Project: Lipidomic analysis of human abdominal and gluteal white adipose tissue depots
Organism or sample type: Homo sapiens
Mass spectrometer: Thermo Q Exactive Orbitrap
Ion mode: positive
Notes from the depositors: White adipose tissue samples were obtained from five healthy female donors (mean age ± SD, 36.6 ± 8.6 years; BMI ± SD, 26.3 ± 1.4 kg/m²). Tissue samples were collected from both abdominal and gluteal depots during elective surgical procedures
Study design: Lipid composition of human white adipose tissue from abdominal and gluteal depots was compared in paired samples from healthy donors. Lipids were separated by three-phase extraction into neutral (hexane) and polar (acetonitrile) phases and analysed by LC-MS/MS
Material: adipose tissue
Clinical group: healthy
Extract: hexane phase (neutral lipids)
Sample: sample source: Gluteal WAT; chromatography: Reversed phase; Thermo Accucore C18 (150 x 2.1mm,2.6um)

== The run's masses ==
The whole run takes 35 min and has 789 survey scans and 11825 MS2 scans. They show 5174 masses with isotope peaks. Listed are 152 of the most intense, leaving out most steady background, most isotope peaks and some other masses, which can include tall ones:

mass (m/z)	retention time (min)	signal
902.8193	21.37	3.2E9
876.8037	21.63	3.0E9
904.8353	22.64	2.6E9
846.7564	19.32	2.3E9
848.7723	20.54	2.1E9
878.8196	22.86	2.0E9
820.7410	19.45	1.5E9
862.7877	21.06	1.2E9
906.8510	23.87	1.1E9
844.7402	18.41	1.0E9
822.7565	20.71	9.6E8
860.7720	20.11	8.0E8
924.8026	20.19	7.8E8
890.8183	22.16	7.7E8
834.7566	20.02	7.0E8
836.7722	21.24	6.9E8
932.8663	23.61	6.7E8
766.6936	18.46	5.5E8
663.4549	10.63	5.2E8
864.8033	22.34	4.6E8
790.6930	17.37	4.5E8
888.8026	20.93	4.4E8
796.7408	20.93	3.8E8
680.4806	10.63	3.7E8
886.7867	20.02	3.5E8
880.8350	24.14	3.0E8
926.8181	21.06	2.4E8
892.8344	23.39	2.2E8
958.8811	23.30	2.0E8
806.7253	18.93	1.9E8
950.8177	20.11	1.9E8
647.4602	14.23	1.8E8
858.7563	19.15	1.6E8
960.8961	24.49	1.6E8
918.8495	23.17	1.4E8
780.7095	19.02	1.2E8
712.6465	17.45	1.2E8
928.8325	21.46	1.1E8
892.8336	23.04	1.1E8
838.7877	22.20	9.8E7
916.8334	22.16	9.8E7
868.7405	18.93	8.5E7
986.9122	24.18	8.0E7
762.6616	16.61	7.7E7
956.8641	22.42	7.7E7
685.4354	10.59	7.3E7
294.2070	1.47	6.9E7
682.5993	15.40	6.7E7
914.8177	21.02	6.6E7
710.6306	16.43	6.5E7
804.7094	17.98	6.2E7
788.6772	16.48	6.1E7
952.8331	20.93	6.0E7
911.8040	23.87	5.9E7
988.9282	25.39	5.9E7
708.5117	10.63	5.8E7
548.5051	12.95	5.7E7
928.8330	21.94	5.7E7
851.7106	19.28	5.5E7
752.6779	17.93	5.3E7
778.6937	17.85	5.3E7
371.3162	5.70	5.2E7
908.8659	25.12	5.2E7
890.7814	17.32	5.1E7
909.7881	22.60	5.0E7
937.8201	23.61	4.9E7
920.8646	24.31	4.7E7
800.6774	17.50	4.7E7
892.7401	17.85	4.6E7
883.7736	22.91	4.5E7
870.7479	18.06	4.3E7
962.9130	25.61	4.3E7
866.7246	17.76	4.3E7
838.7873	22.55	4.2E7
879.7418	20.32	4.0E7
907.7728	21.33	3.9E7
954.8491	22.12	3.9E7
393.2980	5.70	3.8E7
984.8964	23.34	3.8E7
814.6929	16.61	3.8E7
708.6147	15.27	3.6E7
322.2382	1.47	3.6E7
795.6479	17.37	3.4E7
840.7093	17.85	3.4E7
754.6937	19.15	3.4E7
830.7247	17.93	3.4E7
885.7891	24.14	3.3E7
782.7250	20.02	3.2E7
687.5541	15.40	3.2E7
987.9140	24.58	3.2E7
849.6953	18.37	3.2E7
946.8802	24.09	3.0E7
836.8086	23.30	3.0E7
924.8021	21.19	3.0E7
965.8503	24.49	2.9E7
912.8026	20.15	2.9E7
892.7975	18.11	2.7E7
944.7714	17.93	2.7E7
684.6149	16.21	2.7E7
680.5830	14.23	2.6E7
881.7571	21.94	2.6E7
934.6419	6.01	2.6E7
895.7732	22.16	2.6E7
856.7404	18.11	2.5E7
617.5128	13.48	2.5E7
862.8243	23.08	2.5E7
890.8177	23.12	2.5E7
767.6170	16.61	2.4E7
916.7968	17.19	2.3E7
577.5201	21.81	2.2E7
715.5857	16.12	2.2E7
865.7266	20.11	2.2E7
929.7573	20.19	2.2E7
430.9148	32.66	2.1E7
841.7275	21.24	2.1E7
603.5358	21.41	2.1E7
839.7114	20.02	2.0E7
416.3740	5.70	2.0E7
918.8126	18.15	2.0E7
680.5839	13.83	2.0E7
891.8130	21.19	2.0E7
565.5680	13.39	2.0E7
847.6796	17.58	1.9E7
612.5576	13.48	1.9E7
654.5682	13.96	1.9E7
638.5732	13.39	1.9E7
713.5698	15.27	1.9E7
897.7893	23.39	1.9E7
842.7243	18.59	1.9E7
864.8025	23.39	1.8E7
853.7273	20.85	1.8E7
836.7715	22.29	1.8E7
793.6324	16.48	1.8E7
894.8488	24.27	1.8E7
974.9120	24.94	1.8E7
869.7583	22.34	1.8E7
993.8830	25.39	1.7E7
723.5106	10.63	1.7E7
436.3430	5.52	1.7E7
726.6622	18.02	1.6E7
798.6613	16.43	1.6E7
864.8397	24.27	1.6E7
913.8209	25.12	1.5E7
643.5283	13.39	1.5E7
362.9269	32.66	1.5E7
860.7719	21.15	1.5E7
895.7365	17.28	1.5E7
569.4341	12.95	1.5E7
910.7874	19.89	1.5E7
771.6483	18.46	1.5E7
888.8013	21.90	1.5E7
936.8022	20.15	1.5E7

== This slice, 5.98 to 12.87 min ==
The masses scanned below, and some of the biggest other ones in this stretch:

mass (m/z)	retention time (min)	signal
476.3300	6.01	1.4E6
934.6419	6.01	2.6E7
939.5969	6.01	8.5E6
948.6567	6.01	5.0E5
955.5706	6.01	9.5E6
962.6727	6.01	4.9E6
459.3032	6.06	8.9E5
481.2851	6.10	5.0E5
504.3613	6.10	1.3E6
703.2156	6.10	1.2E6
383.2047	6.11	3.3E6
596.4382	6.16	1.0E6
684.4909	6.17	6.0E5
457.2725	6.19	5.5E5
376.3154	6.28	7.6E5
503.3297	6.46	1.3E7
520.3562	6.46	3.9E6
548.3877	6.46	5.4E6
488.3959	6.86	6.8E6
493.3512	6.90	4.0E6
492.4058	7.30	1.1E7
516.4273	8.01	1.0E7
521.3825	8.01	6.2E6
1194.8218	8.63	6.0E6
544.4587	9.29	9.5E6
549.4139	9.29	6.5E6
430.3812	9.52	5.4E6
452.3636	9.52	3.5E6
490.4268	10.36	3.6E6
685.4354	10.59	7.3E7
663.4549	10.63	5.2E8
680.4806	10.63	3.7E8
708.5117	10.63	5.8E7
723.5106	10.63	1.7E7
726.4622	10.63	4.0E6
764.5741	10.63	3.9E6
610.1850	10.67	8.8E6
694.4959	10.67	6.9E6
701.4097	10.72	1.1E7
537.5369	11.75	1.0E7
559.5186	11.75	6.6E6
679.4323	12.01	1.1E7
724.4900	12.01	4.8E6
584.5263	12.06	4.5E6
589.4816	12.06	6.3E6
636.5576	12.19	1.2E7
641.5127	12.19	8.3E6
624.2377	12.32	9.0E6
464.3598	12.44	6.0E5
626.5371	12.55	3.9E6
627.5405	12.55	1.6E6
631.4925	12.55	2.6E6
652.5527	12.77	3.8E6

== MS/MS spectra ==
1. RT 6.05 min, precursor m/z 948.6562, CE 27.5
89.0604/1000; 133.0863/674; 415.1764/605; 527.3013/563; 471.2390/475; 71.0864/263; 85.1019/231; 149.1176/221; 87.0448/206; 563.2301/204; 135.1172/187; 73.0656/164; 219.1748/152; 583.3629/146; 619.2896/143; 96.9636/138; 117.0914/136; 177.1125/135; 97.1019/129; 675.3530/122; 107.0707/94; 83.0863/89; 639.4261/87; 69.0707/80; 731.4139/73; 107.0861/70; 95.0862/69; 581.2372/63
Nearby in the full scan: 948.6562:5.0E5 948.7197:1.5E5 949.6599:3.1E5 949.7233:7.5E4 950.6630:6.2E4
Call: Small ions: 133.0863 C6H13O3+, 117.0914 C6H13O2+, 107.0861 C8H11+, 107.0707 C4H11O3+, 97.1019 C7H13+, 95.0862 C7H11+, 89.0604 C4H9O2+, 87.0448 C4H7O2+, 85.1019 C6H13+, 83.0863 C6H11+, 73.0656 C4H9O+, 71.0864 C5H11+, 69.0707 C5H9+. No formula scored well. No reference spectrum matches.

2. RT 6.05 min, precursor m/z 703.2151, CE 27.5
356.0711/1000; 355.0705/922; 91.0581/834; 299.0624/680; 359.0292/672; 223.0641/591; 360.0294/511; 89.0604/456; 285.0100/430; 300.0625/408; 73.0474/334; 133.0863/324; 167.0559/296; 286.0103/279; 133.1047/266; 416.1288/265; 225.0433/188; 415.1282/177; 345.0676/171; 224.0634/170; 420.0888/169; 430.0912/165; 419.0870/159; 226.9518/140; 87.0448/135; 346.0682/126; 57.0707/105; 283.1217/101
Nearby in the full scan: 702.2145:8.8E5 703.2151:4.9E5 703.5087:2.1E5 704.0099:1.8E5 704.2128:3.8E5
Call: Small ions: 133.0863 C6H13O3+, 89.0604 C4H9O2+, 87.0448 C4H7O2+. No formula scored well. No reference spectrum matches.

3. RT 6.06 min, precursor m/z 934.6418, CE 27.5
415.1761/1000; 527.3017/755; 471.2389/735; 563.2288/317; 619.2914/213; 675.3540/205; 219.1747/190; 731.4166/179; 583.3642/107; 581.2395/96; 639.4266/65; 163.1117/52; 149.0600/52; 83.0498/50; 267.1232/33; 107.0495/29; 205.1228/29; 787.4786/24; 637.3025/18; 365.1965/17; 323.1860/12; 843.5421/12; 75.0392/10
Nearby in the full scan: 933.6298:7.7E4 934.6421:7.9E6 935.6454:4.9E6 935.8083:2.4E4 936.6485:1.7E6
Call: Tentatively CC(C)(C)c1cc(CCC(=O)OCC(CO)(COC(=O)CCc2cc(C(C)(C)C)c(O)c(C(C)(C)C)c2)COC(=O)CCc2cc(C(C)(C)C)c(O)c(C(C)(C)C)c2)cc(C(C)(C)C)c1O (C56H84O10, [M+NH4]+). (p = 0.70).
Ranked candidates for C56H84O10 [M+NH4]+: CC(C)(C)c1cc(CCC(=O)OCC(CO)(COC(=O)CCc2cc(C(C)(C)C)c(O)c(C(C)(C)C)c2)COC(=O)CCc2cc(C(C)(C)C)c(O)c(C(C)(C)C)c2)cc(C(C)(C)C)c1O (0.70); none of these (0.30)
Fragment ions: 83.0498: C5H7O+; 149.0600: C9H9O2+; 163.1117: C11H15O+; 219.1747: C15H23O+; 415.1761: C23H27O7+; 471.2389: C27H35O7+; 527.3017: C31H43O7+; 581.2395: C32H37O10+; 583.3642: C35H51O7+; 639.4266: C39H59O7+

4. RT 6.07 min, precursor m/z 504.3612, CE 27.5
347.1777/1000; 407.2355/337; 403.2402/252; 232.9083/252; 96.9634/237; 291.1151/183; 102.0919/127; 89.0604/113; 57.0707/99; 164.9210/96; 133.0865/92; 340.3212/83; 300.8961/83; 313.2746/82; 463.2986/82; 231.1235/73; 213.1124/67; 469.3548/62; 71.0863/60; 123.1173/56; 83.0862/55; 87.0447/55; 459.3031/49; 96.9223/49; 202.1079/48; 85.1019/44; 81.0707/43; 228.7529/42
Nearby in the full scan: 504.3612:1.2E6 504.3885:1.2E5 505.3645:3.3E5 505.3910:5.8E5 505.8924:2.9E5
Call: Small ions: 133.0865 C6H13O3+, 102.0919 C5H12NO+, 89.0604 C4H9O2+, 87.0447 C4H7O2+, 83.0862 C6H11+, 71.0863 C5H11+, 57.0707 C4H9+. No formula scored well. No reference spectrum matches.

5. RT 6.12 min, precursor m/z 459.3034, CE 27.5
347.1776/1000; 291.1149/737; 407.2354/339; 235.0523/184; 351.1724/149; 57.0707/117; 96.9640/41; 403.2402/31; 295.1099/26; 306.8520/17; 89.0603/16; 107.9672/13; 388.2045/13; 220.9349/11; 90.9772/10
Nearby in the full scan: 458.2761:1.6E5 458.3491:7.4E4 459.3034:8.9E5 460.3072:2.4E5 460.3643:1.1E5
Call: Tentatively bis(2,4-ditert-butylphenyl) hydrogen phosphite, CC(C)(C)c1ccc(OP(O)Oc2ccc(C(C)(C)C)cc2C(C)(C)C)c(C(C)(C)C)c1 (C28H43O3P, [M+H]+). (p = 0.60). Likely class: Benzene and substituted derivatives.
Ranked candidates for C28H43O3P [M+H]+: bis(2,4-ditert-butylphenyl) hydrogen phosphite, CC(C)(C)c1ccc(OP(O)Oc2ccc(C(C)(C)C)cc2C(C)(C)C)c(C(C)(C)C)c1 (0.60); none of these (0.40)
Fragment ions: 57.0707: C4H9+; 235.0523: C12H12O3P+; 291.1149: C16H20O3P+; 347.1776: C20H28O3P+

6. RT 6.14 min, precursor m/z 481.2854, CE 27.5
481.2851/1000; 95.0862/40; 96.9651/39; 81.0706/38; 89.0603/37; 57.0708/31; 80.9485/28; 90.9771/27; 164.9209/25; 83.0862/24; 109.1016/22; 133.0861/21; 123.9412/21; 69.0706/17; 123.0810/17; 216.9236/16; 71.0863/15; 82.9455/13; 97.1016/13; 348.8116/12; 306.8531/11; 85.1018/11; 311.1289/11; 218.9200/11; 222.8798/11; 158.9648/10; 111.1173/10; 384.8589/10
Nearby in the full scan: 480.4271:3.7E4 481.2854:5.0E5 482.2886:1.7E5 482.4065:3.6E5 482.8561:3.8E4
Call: Elutes with scan 5, and the two masses fit one molecule, C28H43O3P, as [M+H]+ there and [M+Na]+ here. The ion is then C28H43NaO3P+.

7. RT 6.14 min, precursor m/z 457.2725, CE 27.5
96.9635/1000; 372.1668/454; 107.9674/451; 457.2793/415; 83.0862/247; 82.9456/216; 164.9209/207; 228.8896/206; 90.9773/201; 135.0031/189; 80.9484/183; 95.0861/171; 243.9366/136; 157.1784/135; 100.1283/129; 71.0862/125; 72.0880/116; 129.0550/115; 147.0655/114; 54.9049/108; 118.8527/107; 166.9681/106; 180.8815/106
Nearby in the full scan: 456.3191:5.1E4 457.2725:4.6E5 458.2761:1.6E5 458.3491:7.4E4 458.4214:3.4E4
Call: Composition C26H42KO4+; not identified further. Another ion of the same compound would help confirm this. Some main peaks are unassigned, so the spectrum may be mixed.

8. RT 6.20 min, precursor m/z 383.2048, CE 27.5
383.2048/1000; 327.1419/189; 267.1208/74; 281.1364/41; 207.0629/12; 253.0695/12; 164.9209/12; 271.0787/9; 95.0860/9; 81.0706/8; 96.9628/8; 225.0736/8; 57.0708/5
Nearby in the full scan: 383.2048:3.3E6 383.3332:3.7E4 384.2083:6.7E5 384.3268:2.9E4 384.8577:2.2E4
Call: Likely Tributyl citrate, CCCCOC(=O)CC(O)(CC(=O)OCCCC)C(=O)OCCCC (C18H32O7, [M+Na]+). (p = 0.89). Likely class: Carboxylic acids and derivatives.
Ranked candidates for C18H32O7 [M+Na]+: Tributyl citrate, CCCCOC(=O)CC(O)(CC(=O)OCCCC)C(=O)OCCCC (0.89); tris(2-methylpropyl) 2-hydroxypropane-1,2,3-tricarboxylate, CC(C)COC(=O)CC(O)(CC(=O)OCC(C)C)C(=O)OCC(C)C (0.06); none of these (0.05)
Fragment ions: 81.0706: C6H9+; 95.0860: C7H11+; 207.0629: C9H12NaO4+; 225.0736: C9H14NaO5+; 253.0695: C10H14NaO6+; 267.1208: C12H20NaO5+; 281.1364: C13H22NaO5+; 327.1419: C14H24NaO7+; 383.2048: C18H32NaO7+ (precursor)

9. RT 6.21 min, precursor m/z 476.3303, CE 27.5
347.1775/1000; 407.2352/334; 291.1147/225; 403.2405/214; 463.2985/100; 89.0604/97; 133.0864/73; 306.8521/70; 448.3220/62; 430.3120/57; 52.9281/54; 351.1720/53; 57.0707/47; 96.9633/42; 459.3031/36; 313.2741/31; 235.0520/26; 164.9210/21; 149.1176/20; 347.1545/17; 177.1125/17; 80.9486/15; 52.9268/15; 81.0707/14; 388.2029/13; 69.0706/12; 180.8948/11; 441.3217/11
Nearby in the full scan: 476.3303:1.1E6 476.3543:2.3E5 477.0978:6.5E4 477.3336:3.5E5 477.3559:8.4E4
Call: Comes out with scan 5, and together they fit one molecule, C28H43O3P, as [M+H]+ there and [M+NH4]+ here. So this ion is probably C28H47NO3P+.

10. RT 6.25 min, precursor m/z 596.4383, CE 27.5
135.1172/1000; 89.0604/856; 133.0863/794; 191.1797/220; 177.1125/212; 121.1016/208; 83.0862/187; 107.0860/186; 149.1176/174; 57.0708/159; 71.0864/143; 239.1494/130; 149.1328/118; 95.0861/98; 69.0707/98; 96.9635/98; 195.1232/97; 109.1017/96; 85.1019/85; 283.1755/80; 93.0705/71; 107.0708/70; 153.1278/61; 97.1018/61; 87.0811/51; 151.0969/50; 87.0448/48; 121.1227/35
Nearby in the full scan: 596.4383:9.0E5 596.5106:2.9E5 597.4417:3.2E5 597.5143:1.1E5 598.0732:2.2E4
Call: Best ion formula, uncertain: C30H62NO10+. (p = 0.52).
Fragment ions: 57.0708: C4H9+; 69.0707: C5H9+; 71.0864: C5H11+; 83.0862: C6H11+; 85.1019: C6H13+; 87.0448: C4H7O2+; 87.0811: C5H11O+; 89.0604: C4H9O2+; 93.0705: C7H9+; 95.0861: C7H11+; 97.1018: C7H13+; 107.0708: C4H11O3+; 107.0860: C8H11+; 109.1017: C8H13+; 133.0863: C6H13O3+; 151.0969: C6H15O4+; 153.1278: C10H17O+; 177.1125: C8H17O4+; 191.1797: C14H23+; 195.1232: C8H19O5+; 239.1494: C10H23O6+

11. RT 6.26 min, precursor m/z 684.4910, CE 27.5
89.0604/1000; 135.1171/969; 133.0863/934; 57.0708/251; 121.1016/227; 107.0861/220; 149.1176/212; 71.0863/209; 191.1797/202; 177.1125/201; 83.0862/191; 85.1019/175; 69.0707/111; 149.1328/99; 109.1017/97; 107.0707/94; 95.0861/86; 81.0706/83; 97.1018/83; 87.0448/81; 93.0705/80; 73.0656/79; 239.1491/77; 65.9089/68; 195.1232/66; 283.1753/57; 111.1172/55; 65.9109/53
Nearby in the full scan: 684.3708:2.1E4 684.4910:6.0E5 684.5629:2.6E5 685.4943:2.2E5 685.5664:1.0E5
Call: Best ion formula, uncertain: C34H70NO12+. (p = 0.70).
Ranked candidates for C34H66O12 [M+NH4]+: CC(C)CC(C)(C#CC(C)(CC(C)C)OCCOCCOCCOCCOCCO)OCCOCCOCCOCCOCCO (0.35); none of these (0.65)
Fragment ions: 57.0708: C4H9+; 69.0707: C5H9+; 71.0863: C5H11+; 73.0656: C4H9O+; 81.0706: C6H9+; 83.0862: C6H11+; 85.1019: C6H13+; 87.0448: C4H7O2+; 89.0604: C4H9O2+; 93.0705: C7H9+; 95.0861: C7H11+; 97.1018: C7H13+; 107.0707: C4H11O3+; 107.0861: C8H11+; 109.1017: C8H13+; 111.1172: C8H15+; 133.0863: C6H13O3+; 177.1125: C8H17O4+; 191.1797: C14H23+; 195.1232: C8H19O5+

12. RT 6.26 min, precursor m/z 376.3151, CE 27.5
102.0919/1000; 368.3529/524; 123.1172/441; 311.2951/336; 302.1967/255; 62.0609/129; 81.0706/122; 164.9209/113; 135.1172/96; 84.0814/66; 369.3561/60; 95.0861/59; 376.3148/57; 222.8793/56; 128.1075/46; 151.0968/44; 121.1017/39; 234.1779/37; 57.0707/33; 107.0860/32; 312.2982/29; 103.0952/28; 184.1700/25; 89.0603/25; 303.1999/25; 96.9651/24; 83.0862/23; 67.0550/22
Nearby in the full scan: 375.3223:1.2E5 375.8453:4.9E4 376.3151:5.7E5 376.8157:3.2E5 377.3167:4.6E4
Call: Small ions: 102.0919 C5H12NO+, 95.0861 C7H11+, 84.0814 C5H10N+, 81.0706 C6H9+. No formula scored well. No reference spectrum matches.

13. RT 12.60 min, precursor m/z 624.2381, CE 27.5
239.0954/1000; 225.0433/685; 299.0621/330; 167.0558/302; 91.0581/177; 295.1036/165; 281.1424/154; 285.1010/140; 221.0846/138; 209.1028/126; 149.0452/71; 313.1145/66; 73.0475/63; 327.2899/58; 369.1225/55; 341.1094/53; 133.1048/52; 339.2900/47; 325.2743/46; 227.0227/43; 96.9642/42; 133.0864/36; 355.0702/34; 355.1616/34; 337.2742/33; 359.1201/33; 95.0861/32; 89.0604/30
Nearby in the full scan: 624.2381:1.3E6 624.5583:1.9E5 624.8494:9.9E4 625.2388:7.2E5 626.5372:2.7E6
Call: Likely siloxane background ion. (p = 0.95)

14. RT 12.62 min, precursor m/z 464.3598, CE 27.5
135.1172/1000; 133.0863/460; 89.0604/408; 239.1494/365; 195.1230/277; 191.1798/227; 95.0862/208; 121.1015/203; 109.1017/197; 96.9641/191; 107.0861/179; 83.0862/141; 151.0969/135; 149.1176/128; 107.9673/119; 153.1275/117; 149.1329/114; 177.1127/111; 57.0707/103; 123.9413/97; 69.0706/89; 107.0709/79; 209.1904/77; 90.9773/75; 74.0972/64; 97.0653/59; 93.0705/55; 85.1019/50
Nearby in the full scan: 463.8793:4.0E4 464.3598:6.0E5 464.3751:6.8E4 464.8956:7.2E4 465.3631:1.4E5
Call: Best ion formula, uncertain: C24H50NO7+. The call may need more than this one scan. (p = 0.81).
Ranked candidates for C24H46O7 [M+NH4]+: Tetraethylene glycol di(2-ethylhexanoate), CCCCC(CC)C(=O)OCCOCCOCCOCCOC(=O)C(CC)CCCC (0.48); 2-[2-[2-(2-octanoyloxyethoxy)ethoxy]ethoxy]ethyl octanoate, CCCCCCCC(=O)OCCOCCOCCOCCOC(=O)CCCCCCC (0.03); none of these (0.49)
Fragment ions: 57.0707: C4H9+; 69.0706: C5H9+; 83.0862: C6H11+; 85.1019: C6H13+; 93.0705: C7H9+; 95.0862: C7H11+; 97.0653: C6H9O+; 107.0709: C4H11O3+; 107.0861: C8H11+; 109.1017: C8H13+; 151.0969: C6H15O4+; 153.1275: C10H17O+; 191.1798: C14H23+; 195.1230: C8H19O5+; 209.1904: C14H25O+; 239.1494: C10H23O6+

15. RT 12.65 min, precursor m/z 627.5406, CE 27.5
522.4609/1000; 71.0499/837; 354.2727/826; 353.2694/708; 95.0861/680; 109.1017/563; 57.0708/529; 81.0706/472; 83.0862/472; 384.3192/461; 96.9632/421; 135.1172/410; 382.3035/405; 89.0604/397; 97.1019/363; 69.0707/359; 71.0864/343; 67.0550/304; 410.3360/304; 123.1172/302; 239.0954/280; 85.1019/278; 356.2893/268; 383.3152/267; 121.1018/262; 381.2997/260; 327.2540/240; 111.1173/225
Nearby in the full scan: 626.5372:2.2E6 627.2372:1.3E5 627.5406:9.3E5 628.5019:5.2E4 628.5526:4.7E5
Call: Best ion formula, uncertain: C37H72NO6+. (p = 0.79) Likely class: Glycerolipids. What was isolated is the M+1 isotope of that ion.

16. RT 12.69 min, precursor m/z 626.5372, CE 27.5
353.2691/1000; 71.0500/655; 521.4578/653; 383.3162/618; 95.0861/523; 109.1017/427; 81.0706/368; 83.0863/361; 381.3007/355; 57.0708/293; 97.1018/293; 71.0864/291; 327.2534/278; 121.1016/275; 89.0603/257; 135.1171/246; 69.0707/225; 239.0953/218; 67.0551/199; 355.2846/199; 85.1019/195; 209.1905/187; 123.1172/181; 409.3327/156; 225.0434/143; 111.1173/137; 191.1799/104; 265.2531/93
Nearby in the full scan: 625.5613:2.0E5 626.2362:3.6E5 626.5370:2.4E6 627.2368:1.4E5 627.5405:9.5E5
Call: Best ion formula, uncertain: C37H72NO6+. (p = 0.81). Likely class: Glycerolipids.
Fragment ions: 57.0708: C4H9+; 67.0551: C5H7+; 69.0707: C5H9+; 71.0500: C4H7O+; 71.0864: C5H11+; 81.0706: C6H9+; 83.0863: C6H11+; 85.1019: C6H13+; 95.0861: C7H11+; 97.1018: C7H13+; 109.1017: C8H13+; 111.1173: C8H15+; 191.1799: C14H23+; 209.1905: C14H25O+; 265.2531: C18H33O+; 381.3007: C23H41O4+; 383.3162: C23H43O4+; 409.3327: C25H45O4+; 521.4578: C33H61O4+

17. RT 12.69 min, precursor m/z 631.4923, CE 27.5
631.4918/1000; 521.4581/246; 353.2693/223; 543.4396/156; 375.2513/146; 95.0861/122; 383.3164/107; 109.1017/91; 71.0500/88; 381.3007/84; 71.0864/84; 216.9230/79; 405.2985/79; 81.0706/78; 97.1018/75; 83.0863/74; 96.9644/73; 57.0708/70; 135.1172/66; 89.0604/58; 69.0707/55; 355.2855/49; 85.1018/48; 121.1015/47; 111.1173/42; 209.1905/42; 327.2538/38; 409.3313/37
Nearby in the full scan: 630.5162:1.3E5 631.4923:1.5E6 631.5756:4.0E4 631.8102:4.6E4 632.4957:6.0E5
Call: Ion C37H68NaO6+, likely [M+Na]+ of C37H68O6; structure open. (p = 0.90). Likely class: Glycerolipids.
Fragment ions: 57.0708: C4H9+; 69.0707: C5H9+; 71.0500: C4H7O+; 71.0864: C5H11+; 81.0706: C6H9+; 83.0863: C6H11+; 85.1018: C6H13+; 95.0861: C7H11+; 97.1018: C7H13+; 109.1017: C8H13+; 111.1173: C8H15+; 209.1905: C14H25O+; 327.2538: C19H35O4+; 355.2855: C21H39O4+; 375.2513: C21H36NaO4+; 405.2985: C23H42NaO4+; 409.3313: C23H46NaO4+; 543.4396: C33H60NaO4+; 631.4918: C37H68NaO6+ (precursor)

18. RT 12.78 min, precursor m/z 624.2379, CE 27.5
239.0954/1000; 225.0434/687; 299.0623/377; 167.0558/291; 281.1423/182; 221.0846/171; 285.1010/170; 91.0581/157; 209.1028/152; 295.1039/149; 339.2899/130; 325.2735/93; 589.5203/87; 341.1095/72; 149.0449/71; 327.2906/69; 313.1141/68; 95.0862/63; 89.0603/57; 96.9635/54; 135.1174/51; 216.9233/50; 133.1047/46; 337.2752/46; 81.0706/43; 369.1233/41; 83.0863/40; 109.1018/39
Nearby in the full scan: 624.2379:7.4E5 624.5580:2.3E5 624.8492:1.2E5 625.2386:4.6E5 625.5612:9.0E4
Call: Likely siloxane background ion. (p = 0.95)

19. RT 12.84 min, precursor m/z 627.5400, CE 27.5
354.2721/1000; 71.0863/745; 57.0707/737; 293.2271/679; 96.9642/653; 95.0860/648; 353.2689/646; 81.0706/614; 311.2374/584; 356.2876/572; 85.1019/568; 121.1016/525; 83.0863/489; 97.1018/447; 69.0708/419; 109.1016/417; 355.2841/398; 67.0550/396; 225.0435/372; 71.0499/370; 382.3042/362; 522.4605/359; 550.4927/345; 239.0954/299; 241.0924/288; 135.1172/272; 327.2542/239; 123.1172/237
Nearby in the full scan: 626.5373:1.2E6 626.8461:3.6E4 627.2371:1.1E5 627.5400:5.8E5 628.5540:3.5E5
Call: Best ion formula, uncertain: C37H72NO6+. What was isolated is the M+1 isotope of that ion. (p = 0.78)

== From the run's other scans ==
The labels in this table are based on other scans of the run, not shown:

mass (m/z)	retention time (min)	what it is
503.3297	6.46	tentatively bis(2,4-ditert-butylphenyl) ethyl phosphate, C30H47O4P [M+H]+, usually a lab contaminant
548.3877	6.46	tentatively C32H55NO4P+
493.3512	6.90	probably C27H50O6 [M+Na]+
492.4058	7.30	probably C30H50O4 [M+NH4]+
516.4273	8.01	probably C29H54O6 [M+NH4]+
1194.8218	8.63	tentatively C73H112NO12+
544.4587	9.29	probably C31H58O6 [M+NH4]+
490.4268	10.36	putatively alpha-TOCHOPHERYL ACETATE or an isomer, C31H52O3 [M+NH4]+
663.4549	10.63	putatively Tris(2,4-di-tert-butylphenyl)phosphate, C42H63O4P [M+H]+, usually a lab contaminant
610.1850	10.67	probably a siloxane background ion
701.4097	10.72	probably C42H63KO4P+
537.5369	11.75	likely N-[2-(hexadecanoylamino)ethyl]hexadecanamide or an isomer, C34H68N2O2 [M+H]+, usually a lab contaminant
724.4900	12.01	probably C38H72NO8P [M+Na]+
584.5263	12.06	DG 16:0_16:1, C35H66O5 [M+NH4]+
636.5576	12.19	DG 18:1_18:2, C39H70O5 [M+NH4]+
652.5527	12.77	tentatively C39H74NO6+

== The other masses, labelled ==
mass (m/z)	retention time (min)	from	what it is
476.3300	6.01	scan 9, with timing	probably [M+NH4]+ of the molecule that gives 459.3032 (C28H43O3P), usually a lab contaminant
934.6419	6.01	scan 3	tentatively CC(C)(C)c1cc(CCC(=O)OCC(CO)(COC(=O)CCc2cc(C(C)(C)C)c(O)c(C(C)(C)C)c2)COC(=O)CCc2cc(C(C)(C)C)c(O)c(C(C)(C)C)c2)cc(C(C)(C)C)c1O, C56H84O10 [M+NH4]+, usually a lab contaminant
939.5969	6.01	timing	probably [M+Na]+ of the molecule that gives 934.6419 (C56H84O10), usually a lab contaminant
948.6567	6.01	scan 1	unlabelled
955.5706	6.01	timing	probably [M+K]+ of the molecule that gives 934.6419 (C56H84O10), usually a lab contaminant
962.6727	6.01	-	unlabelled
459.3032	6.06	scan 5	tentatively bis(2,4-ditert-butylphenyl) hydrogen phosphite, C28H43O3P [M+H]+, usually a lab contaminant
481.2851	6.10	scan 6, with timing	probably [M+Na]+ of the molecule that gives 459.3032 (C28H43O3P), usually a lab contaminant
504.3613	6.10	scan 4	unlabelled
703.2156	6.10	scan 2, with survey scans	probably an isotope peak of 702.2150
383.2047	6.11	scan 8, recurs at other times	likely Tributyl citrate, C18H32O7 [M+Na]+, usually a lab contaminant (perhaps background, or a peak's tail)
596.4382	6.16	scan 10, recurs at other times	tentatively C30H62NO10+ (perhaps background, or a peak's tail)
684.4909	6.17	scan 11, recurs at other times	tentatively C34H70NO12+ (perhaps background, or a peak's tail)
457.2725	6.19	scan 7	probably C26H42KO4+ (the spectrum may be mixed)
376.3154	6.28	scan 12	unlabelled
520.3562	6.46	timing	probably [M+NH4]+ of the molecule that gives 503.3297 (tentatively bis(2,4-ditert-butylphenyl) ethyl phosphate), usually a lab contaminant
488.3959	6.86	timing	probably [M+NH4]+ of the molecule that gives 493.3512 (C27H50O6)
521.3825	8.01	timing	probably [M+Na]+ of the molecule that gives 516.4273 (C29H54O6)
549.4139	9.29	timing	probably [M+Na]+ of the molecule that gives 544.4587 (C31H58O6)
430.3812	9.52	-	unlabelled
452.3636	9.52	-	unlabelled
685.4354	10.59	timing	probably [M+Na]+ of the molecule that gives 663.4549 (putatively Tris(2,4-di-tert-butylphenyl)phosphate), usually a lab contaminant
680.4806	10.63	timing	probably [M+NH4]+ of the molecule that gives 663.4549 (putatively Tris(2,4-di-tert-butylphenyl)phosphate), usually a lab contaminant
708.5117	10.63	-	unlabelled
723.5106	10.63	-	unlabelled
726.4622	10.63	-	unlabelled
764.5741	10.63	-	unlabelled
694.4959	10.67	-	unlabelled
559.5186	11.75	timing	probably [M+Na]+ of the molecule that gives 537.5369 (likely N-[2-(hexadecanoylamino)ethyl]hexadecanamide or an isomer), usually a lab contaminant
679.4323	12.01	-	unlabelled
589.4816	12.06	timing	probably [M+Na]+ of the molecule that gives 584.5263 (DG 16:0_16:1)
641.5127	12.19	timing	probably [M+Na]+ of the molecule that gives 636.5576 (DG 18:1_18:2)
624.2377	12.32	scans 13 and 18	probably a siloxane background ion
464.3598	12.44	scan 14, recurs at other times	tentatively C24H50NO7+ (perhaps background, or a peak's tail)
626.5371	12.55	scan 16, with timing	probably [M+NH4]+ of the molecule that gives 631.4925 (C37H68O6)
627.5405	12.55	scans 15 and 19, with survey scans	probably an isotope peak of 626.5371
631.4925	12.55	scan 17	probably C37H68O6 [M+Na]+

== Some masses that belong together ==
- At 6.01 min, 3 masses probably come from one molecule, tentatively CC(C)(C)c1cc(CCC(=O)OCC(CO)(COC(=O)CCc2cc(C(C)(C)C)c(O)c(C(C)(C)C)c2)COC(=O)CCc2cc(C(C)(C)C)c(O)c(C(C)(C)C)c2)cc(C(C)(C)C)c1O (C56H84O10), usually a lab contaminant: 934.6419 [M+NH4]+, 939.5969 [M+Na]+ and 955.5706 [M+K]+.
- At 6.06 min, 3 masses probably come from one molecule, tentatively bis(2,4-ditert-butylphenyl) hydrogen phosphite (C28H43O3P), usually a lab contaminant: 459.3032 [M+H]+, 481.2851 [M+Na]+ and 476.3300 [M+NH4]+.
- At 6.46 min, 2 masses probably come from one molecule, tentatively bis(2,4-ditert-butylphenyl) ethyl phosphate (C30H47O4P), usually a lab contaminant: 503.3297 [M+H]+ and 520.3562 [M+NH4]+.
- At 6.90 min, 2 masses probably come from one molecule, C27H50O6: 493.3512 [M+Na]+ and 488.3959 [M+NH4]+.
- At 8.01 min, 2 masses probably come from one molecule, C29H54O6: 516.4273 [M+NH4]+ and 521.3825 [M+Na]+.
- At 9.29 min, 2 masses probably come from one molecule, C31H58O6: 544.4587 [M+NH4]+ and 549.4139 [M+Na]+.
- At 10.63 min, 3 masses probably come from one molecule, putatively Tris(2,4-di-tert-butylphenyl)phosphate (C42H63O4P), usually a lab contaminant: 663.4549 [M+H]+, 685.4354 [M+Na]+ and 680.4806 [M+NH4]+.
- At 11.75 min, 2 masses probably come from one molecule, likely N-[2-(hexadecanoylamino)ethyl]hexadecanamide or an isomer (C34H68N2O2), usually a lab contaminant: 537.5369 [M+H]+ and 559.5186 [M+Na]+.
- At 12.06 min, 2 masses probably come from one molecule, DG 16:0_16:1 (C35H66O5): 584.5263 [M+NH4]+ and 589.4816 [M+Na]+.
- At 12.19 min, 2 masses probably come from one molecule, DG 18:1_18:2 (C39H70O5): 636.5576 [M+NH4]+ and 641.5127 [M+Na]+.
- At 12.55 min, 2 masses probably come from one molecule, C37H68O6: 631.4925 [M+Na]+ and 626.5371 [M+NH4]+.